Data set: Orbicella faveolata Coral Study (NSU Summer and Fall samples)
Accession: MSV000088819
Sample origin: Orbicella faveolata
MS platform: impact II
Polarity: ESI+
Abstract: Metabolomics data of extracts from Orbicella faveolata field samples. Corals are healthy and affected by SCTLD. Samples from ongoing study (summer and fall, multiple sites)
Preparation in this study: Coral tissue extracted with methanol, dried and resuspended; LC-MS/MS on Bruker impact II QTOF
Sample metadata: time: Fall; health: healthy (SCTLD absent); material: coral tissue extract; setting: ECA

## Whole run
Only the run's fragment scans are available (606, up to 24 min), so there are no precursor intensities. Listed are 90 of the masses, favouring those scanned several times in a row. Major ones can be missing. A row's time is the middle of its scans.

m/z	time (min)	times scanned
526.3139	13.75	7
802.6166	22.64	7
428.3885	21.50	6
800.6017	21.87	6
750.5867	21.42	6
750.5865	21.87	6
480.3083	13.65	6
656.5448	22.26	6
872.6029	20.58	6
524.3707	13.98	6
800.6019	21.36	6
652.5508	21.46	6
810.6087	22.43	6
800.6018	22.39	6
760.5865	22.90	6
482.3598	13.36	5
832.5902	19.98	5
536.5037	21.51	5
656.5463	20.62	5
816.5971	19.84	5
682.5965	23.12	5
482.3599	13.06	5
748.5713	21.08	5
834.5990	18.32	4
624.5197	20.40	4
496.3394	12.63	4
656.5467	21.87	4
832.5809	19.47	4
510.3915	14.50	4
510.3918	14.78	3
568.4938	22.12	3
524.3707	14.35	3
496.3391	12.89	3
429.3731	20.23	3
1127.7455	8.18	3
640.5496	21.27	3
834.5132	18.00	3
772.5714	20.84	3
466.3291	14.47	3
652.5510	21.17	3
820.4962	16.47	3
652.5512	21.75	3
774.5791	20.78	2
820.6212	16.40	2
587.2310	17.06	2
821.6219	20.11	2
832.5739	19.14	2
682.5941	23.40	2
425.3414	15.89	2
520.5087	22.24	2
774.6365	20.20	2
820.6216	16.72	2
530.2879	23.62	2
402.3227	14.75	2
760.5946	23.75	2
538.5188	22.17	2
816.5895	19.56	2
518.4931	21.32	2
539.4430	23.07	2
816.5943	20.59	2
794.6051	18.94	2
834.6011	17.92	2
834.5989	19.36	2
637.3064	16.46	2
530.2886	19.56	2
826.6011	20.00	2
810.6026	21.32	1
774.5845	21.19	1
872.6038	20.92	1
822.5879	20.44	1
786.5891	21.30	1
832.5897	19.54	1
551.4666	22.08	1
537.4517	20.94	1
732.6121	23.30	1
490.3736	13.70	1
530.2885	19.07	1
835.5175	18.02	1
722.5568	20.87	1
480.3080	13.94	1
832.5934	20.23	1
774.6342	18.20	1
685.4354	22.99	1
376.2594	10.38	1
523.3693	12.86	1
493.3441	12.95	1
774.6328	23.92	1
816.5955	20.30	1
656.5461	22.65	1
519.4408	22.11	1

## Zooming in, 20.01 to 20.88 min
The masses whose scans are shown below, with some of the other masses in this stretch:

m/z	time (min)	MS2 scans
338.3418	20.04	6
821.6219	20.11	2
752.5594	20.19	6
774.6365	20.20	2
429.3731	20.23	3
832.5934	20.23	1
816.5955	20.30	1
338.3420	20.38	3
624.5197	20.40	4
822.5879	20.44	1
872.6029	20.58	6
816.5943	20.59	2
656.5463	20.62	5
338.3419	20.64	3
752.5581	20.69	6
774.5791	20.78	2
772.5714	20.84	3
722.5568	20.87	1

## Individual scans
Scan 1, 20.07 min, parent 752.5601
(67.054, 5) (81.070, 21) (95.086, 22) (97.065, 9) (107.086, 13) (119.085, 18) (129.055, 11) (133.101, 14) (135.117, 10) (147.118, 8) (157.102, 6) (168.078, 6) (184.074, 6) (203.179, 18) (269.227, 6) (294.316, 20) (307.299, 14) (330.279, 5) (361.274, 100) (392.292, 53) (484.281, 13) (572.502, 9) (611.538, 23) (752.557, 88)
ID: The ion is C43H79NO7P+. Estimated probability 1.00. Class: Glycerophospholipids.
Annotated peaks: m/z 752.557 precursor; m/z 611.538 C41H71O3+; m/z 572.502 C37H66NO3+; m/z 484.281 C25H43NO6P+; m/z 361.274 C23H37O3+; m/z 330.279 C22H36NO+; m/z 307.299 C21H39O+; m/z 294.316 C20H40N+; m/z 269.227 C20H29+; m/z 203.179 C15H23+; m/z 168.078 C5H15NO3P+; m/z 157.102 C12H13+; m/z 135.117 C10H15+; m/z 133.101 C10H13+; m/z 129.055 C6H9O3+; m/z 119.085 C9H11+; m/z 107.086 C8H11+; m/z 97.065 C6H9O+; m/z 95.086 C7H11+; m/z 81.070 C6H9+; m/z 67.054 C5H7+

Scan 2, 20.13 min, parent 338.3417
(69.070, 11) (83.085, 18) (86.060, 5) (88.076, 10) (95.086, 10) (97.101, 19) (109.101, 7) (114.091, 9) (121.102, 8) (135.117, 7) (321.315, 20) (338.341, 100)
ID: Tentative: FA 22:1 amide (C22H43NO, [M+H]+). Double-bond position and branching are not determined.
Annotated peaks: m/z 338.341 precursor; m/z 321.315 C22H41O+ (loss of NH3); m/z 135.117 C10H15+; m/z 121.102 C9H13+; m/z 114.091 C6H12NO+; m/z 109.101 C8H13+; m/z 97.101 C7H13+; m/z 95.086 C7H11+; m/z 83.085 C6H11+; m/z 69.070 C5H9+

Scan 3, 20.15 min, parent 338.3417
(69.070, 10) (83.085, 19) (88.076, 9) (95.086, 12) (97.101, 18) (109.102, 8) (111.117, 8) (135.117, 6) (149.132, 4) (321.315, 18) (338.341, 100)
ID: Tentative: FA 22:1 amide (C22H43NO, [M+H]+). The chain is known only by its carbons and double bonds.
Annotated peaks: m/z 338.341 precursor; m/z 321.315 C22H41O+ (loss of NH3); m/z 149.132 C11H17+; m/z 135.117 C10H15+; m/z 111.117 C8H15+; m/z 109.102 C8H13+; m/z 97.101 C7H13+; m/z 95.086 C7H11+; m/z 83.085 C6H11+; m/z 69.070 C5H9+

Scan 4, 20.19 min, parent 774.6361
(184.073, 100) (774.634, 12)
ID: Lipid PC O-36:1 (C44H88NO7P, [M+H]+); chains and positions are not fixed. Estimated probability 0.99.

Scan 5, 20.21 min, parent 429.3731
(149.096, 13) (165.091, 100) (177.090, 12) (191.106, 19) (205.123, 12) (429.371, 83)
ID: The ion is C29H49O2+. Estimated probability 0.98. Class: Prenol lipids.
Annotated peaks: m/z 429.371 precursor; m/z 205.123 C13H17O2+; m/z 191.106 C12H15O2+; m/z 177.090 C11H13O2+; m/z 165.091 C10H13O2+; m/z 149.096 C10H13O+
Chance of each structure for C29H48O2 [M+H]+: Cc1c(C)c2c(c(C)c1O)CCC(C)(C=CCC(C)CCCC(C)CCCC(C)C)O2 (0.26); something else (0.74)

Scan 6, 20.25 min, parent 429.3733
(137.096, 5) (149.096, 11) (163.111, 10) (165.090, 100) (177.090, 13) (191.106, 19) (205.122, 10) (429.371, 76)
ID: The ion is C29H49O2+. Estimated probability 0.99. Class: Prenol lipids.
Annotated peaks: m/z 429.371 precursor; m/z 205.122 C13H17O2+; m/z 191.106 C12H15O2+; m/z 177.090 C11H13O2+; m/z 165.090 C10H13O2+; m/z 163.111 C11H15O+; m/z 149.096 C10H13O+; m/z 137.096 C9H13O+

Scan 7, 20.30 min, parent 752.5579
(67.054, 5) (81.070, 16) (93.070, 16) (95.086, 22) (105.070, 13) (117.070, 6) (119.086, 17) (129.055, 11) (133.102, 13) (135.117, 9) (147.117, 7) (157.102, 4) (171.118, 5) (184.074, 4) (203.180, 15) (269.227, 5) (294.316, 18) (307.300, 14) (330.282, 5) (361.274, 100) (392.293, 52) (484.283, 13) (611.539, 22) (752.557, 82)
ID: C43H79NO7P+; most likely C43H78NO7P as [M+H]+. No structure assigned. Estimated probability 0.94. Class: Glycerophospholipids.
Annotated peaks: m/z 752.557 precursor; m/z 611.539 C41H71O3+; m/z 484.283 C25H43NO6P+; m/z 361.274 C23H37O3+; m/z 307.300 C21H39O+; m/z 294.316 C20H40N+; m/z 269.227 C20H29+; m/z 203.180 C15H23+; m/z 157.102 C12H13+; m/z 147.117 C11H15+; m/z 135.117 C10H15+; m/z 133.102 C10H13+; m/z 129.055 C6H9O3+; m/z 119.086 C9H11+; m/z 117.070 C9H9+; m/z 105.070 C8H9+; m/z 95.086 C7H11+; m/z 93.070 C7H9+; m/z 81.070 C6H9+; m/z 67.054 C5H7+

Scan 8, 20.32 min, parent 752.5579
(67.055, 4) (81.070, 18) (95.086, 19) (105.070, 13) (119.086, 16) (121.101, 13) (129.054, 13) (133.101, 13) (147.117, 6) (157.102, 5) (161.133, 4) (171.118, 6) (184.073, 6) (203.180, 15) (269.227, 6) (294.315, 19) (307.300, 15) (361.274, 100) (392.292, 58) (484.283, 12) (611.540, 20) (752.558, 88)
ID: The ion is C43H79NO7P+. Estimated probability 0.99.
Annotated peaks: m/z 752.558 precursor; m/z 611.540 C41H71O3+; m/z 484.283 C25H43NO6P+; m/z 361.274 C23H37O3+; m/z 307.300 C21H39O+; m/z 294.315 C20H40N+; m/z 269.227 C20H29+; m/z 203.180 C15H23+; m/z 161.133 C12H17+; m/z 157.102 C12H13+; m/z 147.117 C11H15+; m/z 133.101 C10H13+; m/z 129.054 C6H9O3+; m/z 121.101 C9H13+; m/z 119.086 C9H11+; m/z 105.070 C8H9+; m/z 95.086 C7H11+; m/z 81.070 C6H9+; m/z 67.055 C5H7+

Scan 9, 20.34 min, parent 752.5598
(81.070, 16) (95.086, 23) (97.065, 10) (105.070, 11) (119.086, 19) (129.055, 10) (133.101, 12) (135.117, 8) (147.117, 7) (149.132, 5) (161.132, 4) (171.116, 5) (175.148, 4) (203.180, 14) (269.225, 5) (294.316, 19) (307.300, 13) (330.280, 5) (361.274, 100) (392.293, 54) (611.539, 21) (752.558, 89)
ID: C43H79NO7P+; most likely C43H78NO7P as [M+H]+. No structure assigned. Estimated probability 0.94. Class: Glycerophospholipids.
Annotated peaks: m/z 752.558 precursor; m/z 611.539 C41H71O3+; m/z 361.274 C23H37O3+; m/z 330.280 C22H36NO+; m/z 307.300 C21H39O+; m/z 294.316 C20H40N+; m/z 269.225 C20H29+; m/z 203.180 C15H23+; m/z 175.148 C13H19+; m/z 171.116 C13H15+; m/z 161.132 C12H17+; m/z 149.132 C11H17+; m/z 147.117 C11H15+; m/z 135.117 C10H15+; m/z 133.101 C10H13+; m/z 129.055 C6H9O3+; m/z 119.086 C9H11+; m/z 105.070 C8H9+; m/z 97.065 C6H9O+; m/z 95.086 C7H11+; m/z 81.070 C6H9+

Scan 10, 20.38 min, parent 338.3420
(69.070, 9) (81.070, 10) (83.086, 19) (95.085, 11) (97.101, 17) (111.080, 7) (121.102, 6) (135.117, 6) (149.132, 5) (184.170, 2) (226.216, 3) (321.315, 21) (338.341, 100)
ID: Level 3: C22H43NO | [M+H]+ | FA 22:1 amide or isomer. Double-bond position and branching are not determined. Compound class: fatty acid amide.
Annotated peaks: m/z 338.341 precursor; m/z 321.315 C22H41O+ (loss of NH3); m/z 149.132 C11H17+; m/z 135.117 C10H15+; m/z 121.102 C9H13+; m/z 111.080 C7H11O+; m/z 97.101 C7H13+; m/z 95.085 C7H11+; m/z 83.086 C6H11+; m/z 81.070 C6H9+; m/z 69.070 C5H9+

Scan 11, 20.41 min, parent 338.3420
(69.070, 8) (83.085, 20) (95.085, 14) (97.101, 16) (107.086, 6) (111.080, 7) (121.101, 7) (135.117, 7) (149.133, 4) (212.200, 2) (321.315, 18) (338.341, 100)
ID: C22H43NO, [M+H]+: FA 22:1 amide or an isomer (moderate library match).
Annotated peaks: m/z 338.341 precursor; m/z 321.315 C22H41O+ (loss of NH3); m/z 149.133 C11H17+; m/z 135.117 C10H15+; m/z 121.101 C9H13+; m/z 107.086 C8H11+; m/z 97.101 C7H13+; m/z 95.085 C7H11+; m/z 83.085 C6H11+; m/z 69.070 C5H9+

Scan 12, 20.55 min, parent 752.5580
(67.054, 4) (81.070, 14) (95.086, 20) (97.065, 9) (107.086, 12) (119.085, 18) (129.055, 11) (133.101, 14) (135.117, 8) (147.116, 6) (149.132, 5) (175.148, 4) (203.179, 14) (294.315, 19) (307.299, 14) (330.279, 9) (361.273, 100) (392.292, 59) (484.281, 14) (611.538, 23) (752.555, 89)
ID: Lipid PE O-38:5 (C43H78NO7P, [M+H]+); chains and positions are not fixed. Estimated probability 0.94.
Annotated peaks: m/z 752.555 precursor; m/z 611.538 C41H71O3+; m/z 484.281 C25H43NO6P+; m/z 392.292 C20H43NO4P+; m/z 361.273 C23H37O3+; m/z 330.279 C22H36NO+; m/z 307.299 C21H39O+; m/z 294.315 C20H40N+; m/z 203.179 C15H23+; m/z 175.148 C13H19+; m/z 149.132 C11H17+; m/z 147.116 C11H15+; m/z 135.117 C10H15+; m/z 133.101 C10H13+; m/z 129.055 C6H9O3+; m/z 119.085 C9H11+; m/z 107.086 C8H11+; m/z 97.065 C6H9O+; m/z 95.086 C7H11+; m/z 81.070 C6H9+; m/z 67.054 C5H7+

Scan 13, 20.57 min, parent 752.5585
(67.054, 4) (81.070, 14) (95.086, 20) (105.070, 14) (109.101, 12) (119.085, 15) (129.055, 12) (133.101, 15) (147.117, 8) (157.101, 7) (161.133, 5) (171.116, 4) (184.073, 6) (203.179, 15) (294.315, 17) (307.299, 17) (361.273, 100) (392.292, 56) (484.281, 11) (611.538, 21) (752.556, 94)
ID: The ion is C43H79NO7P+. Estimated probability 1.00. Class: Glycerophospholipids.
Annotated peaks: m/z 752.556 precursor; m/z 611.538 C41H71O3+; m/z 484.281 C25H43NO6P+; m/z 361.273 C23H37O3+; m/z 307.299 C21H39O+; m/z 294.315 C20H40N+; m/z 203.179 C15H23+; m/z 171.116 C13H15+; m/z 161.133 C12H17+; m/z 157.101 C12H13+; m/z 147.117 C11H15+; m/z 133.101 C10H13+; m/z 129.055 C6H9O3+; m/z 119.085 C9H11+; m/z 109.101 C8H13+; m/z 105.070 C8H9+; m/z 95.086 C7H11+; m/z 81.070 C6H9+; m/z 67.054 C5H7+

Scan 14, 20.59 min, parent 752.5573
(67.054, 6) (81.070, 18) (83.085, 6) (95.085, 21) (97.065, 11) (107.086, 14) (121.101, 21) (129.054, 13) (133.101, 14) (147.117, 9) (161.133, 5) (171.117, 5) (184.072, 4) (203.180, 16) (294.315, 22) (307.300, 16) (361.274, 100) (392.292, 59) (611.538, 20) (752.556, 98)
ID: C43H79NO7P+; most likely C43H78NO7P as [M+H]+. No structure assigned. Estimated probability 0.93. Class: Glycerophospholipids.
Annotated peaks: m/z 752.556 precursor; m/z 611.538 C41H71O3+; m/z 361.274 C23H37O3+; m/z 307.300 C21H39O+; m/z 294.315 C20H40N+; m/z 203.180 C15H23+; m/z 171.117 C13H15+; m/z 161.133 C12H17+; m/z 147.117 C11H15+; m/z 133.101 C10H13+; m/z 129.054 C6H9O3+; m/z 121.101 C9H13+; m/z 107.086 C8H11+; m/z 97.065 C6H9O+; m/z 95.085 C7H11+; m/z 83.085 C6H11+; m/z 81.070 C6H9+; m/z 67.054 C5H7+

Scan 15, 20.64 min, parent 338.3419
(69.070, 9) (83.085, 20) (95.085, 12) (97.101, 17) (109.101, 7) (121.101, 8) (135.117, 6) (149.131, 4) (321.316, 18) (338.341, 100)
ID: Level 3: C22H43NO | [M+H]+ | FA 22:1 amide or isomer.
Annotated peaks: m/z 338.341 precursor; m/z 321.316 C22H41O+ (loss of NH3); m/z 135.117 C10H15+; m/z 121.101 C9H13+; m/z 109.101 C8H13+; m/z 97.101 C7H13+; m/z 95.085 C7H11+; m/z 83.085 C6H11+; m/z 69.070 C5H9+

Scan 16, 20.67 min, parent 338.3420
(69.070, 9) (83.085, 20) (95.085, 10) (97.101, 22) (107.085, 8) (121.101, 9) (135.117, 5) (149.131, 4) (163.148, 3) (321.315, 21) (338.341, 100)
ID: C22H43NO, [M+H]+: FA 22:1 amide or an isomer (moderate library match).
Annotated peaks: m/z 338.341 precursor; m/z 321.315 C22H41O+ (loss of NH3); m/z 135.117 C10H15+; m/z 121.101 C9H13+; m/z 107.085 C8H11+; m/z 97.101 C7H13+; m/z 95.085 C7H11+; m/z 83.085 C6H11+; m/z 69.070 C5H9+

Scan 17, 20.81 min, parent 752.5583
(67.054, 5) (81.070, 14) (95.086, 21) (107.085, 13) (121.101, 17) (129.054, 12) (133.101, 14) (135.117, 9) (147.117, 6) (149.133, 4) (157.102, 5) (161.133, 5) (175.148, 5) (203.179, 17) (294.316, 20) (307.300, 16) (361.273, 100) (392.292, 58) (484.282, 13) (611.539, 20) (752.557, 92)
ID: Lipid PE O-38:5 (C43H78NO7P, [M+H]+); chains and positions are not fixed. Estimated probability 0.93.
Annotated peaks: m/z 752.557 precursor; m/z 611.539 C41H71O3+; m/z 484.282 C25H43NO6P+; m/z 361.273 C23H37O3+; m/z 307.300 C21H39O+; m/z 294.316 C20H40N+; m/z 203.179 C15H23+; m/z 175.148 C13H19+; m/z 161.133 C12H17+; m/z 157.102 C12H13+; m/z 149.133 C11H17+; m/z 147.117 C11H15+; m/z 135.117 C10H15+; m/z 133.101 C10H13+; m/z 129.054 C6H9O3+; m/z 121.101 C9H13+; m/z 107.085 C8H11+; m/z 95.086 C7H11+; m/z 81.070 C6H9+; m/z 67.054 C5H7+

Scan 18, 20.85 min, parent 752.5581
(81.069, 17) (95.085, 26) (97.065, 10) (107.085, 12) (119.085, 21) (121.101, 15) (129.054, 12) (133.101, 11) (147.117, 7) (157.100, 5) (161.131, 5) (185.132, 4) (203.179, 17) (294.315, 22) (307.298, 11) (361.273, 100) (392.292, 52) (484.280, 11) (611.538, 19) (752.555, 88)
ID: Lipid PE O-38:5 (C43H78NO7P, [M+H]+); chains and positions are not fixed. Estimated probability 0.92.
Annotated peaks: m/z 752.555 precursor; m/z 611.538 C41H71O3+; m/z 484.280 C25H43NO6P+; m/z 392.292 C20H43NO4P+; m/z 361.273 C23H37O3+; m/z 307.298 C21H39O+; m/z 294.315 C20H40N+; m/z 203.179 C15H23+; m/z 185.132 C14H17+; m/z 161.131 C12H17+; m/z 157.100 C12H13+; m/z 147.117 C11H15+; m/z 133.101 C10H13+; m/z 129.054 C6H9O3+; m/z 121.101 C9H13+; m/z 119.085 C9H11+; m/z 107.085 C8H11+; m/z 97.065 C6H9O+; m/z 95.085 C7H11+; m/z 81.069 C6H9+

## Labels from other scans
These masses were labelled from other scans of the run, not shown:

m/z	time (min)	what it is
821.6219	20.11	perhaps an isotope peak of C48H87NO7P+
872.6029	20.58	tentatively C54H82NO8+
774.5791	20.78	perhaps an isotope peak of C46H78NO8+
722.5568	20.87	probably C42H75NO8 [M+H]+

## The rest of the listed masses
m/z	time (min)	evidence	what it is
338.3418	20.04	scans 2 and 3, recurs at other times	tentatively FA 22:1 amide or an isomer, C22H43NO [M+H]+, usually a lab contaminant (perhaps background, or a peak's tail)
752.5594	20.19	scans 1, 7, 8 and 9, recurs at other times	probably C43H78NO7P [M+H]+ (perhaps background, or a peak's tail)
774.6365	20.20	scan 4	PC O-36:1, C44H88NO7P [M+H]+
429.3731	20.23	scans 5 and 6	C29H49O2+
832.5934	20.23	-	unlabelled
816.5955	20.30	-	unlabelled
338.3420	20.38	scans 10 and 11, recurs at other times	tentatively FA 22:1 amide or an isomer, C22H43NO [M+H]+, usually a lab contaminant (perhaps background, or a peak's tail)
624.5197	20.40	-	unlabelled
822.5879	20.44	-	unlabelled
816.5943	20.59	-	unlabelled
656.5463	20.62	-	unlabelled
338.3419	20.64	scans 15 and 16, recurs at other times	tentatively FA 22:1 amide or an isomer, C22H43NO [M+H]+, usually a lab contaminant (perhaps background, or a peak's tail)
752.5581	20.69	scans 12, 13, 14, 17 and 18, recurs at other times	PE O-38:5, C43H78NO7P [M+H]+ (perhaps background, or a peak's tail)
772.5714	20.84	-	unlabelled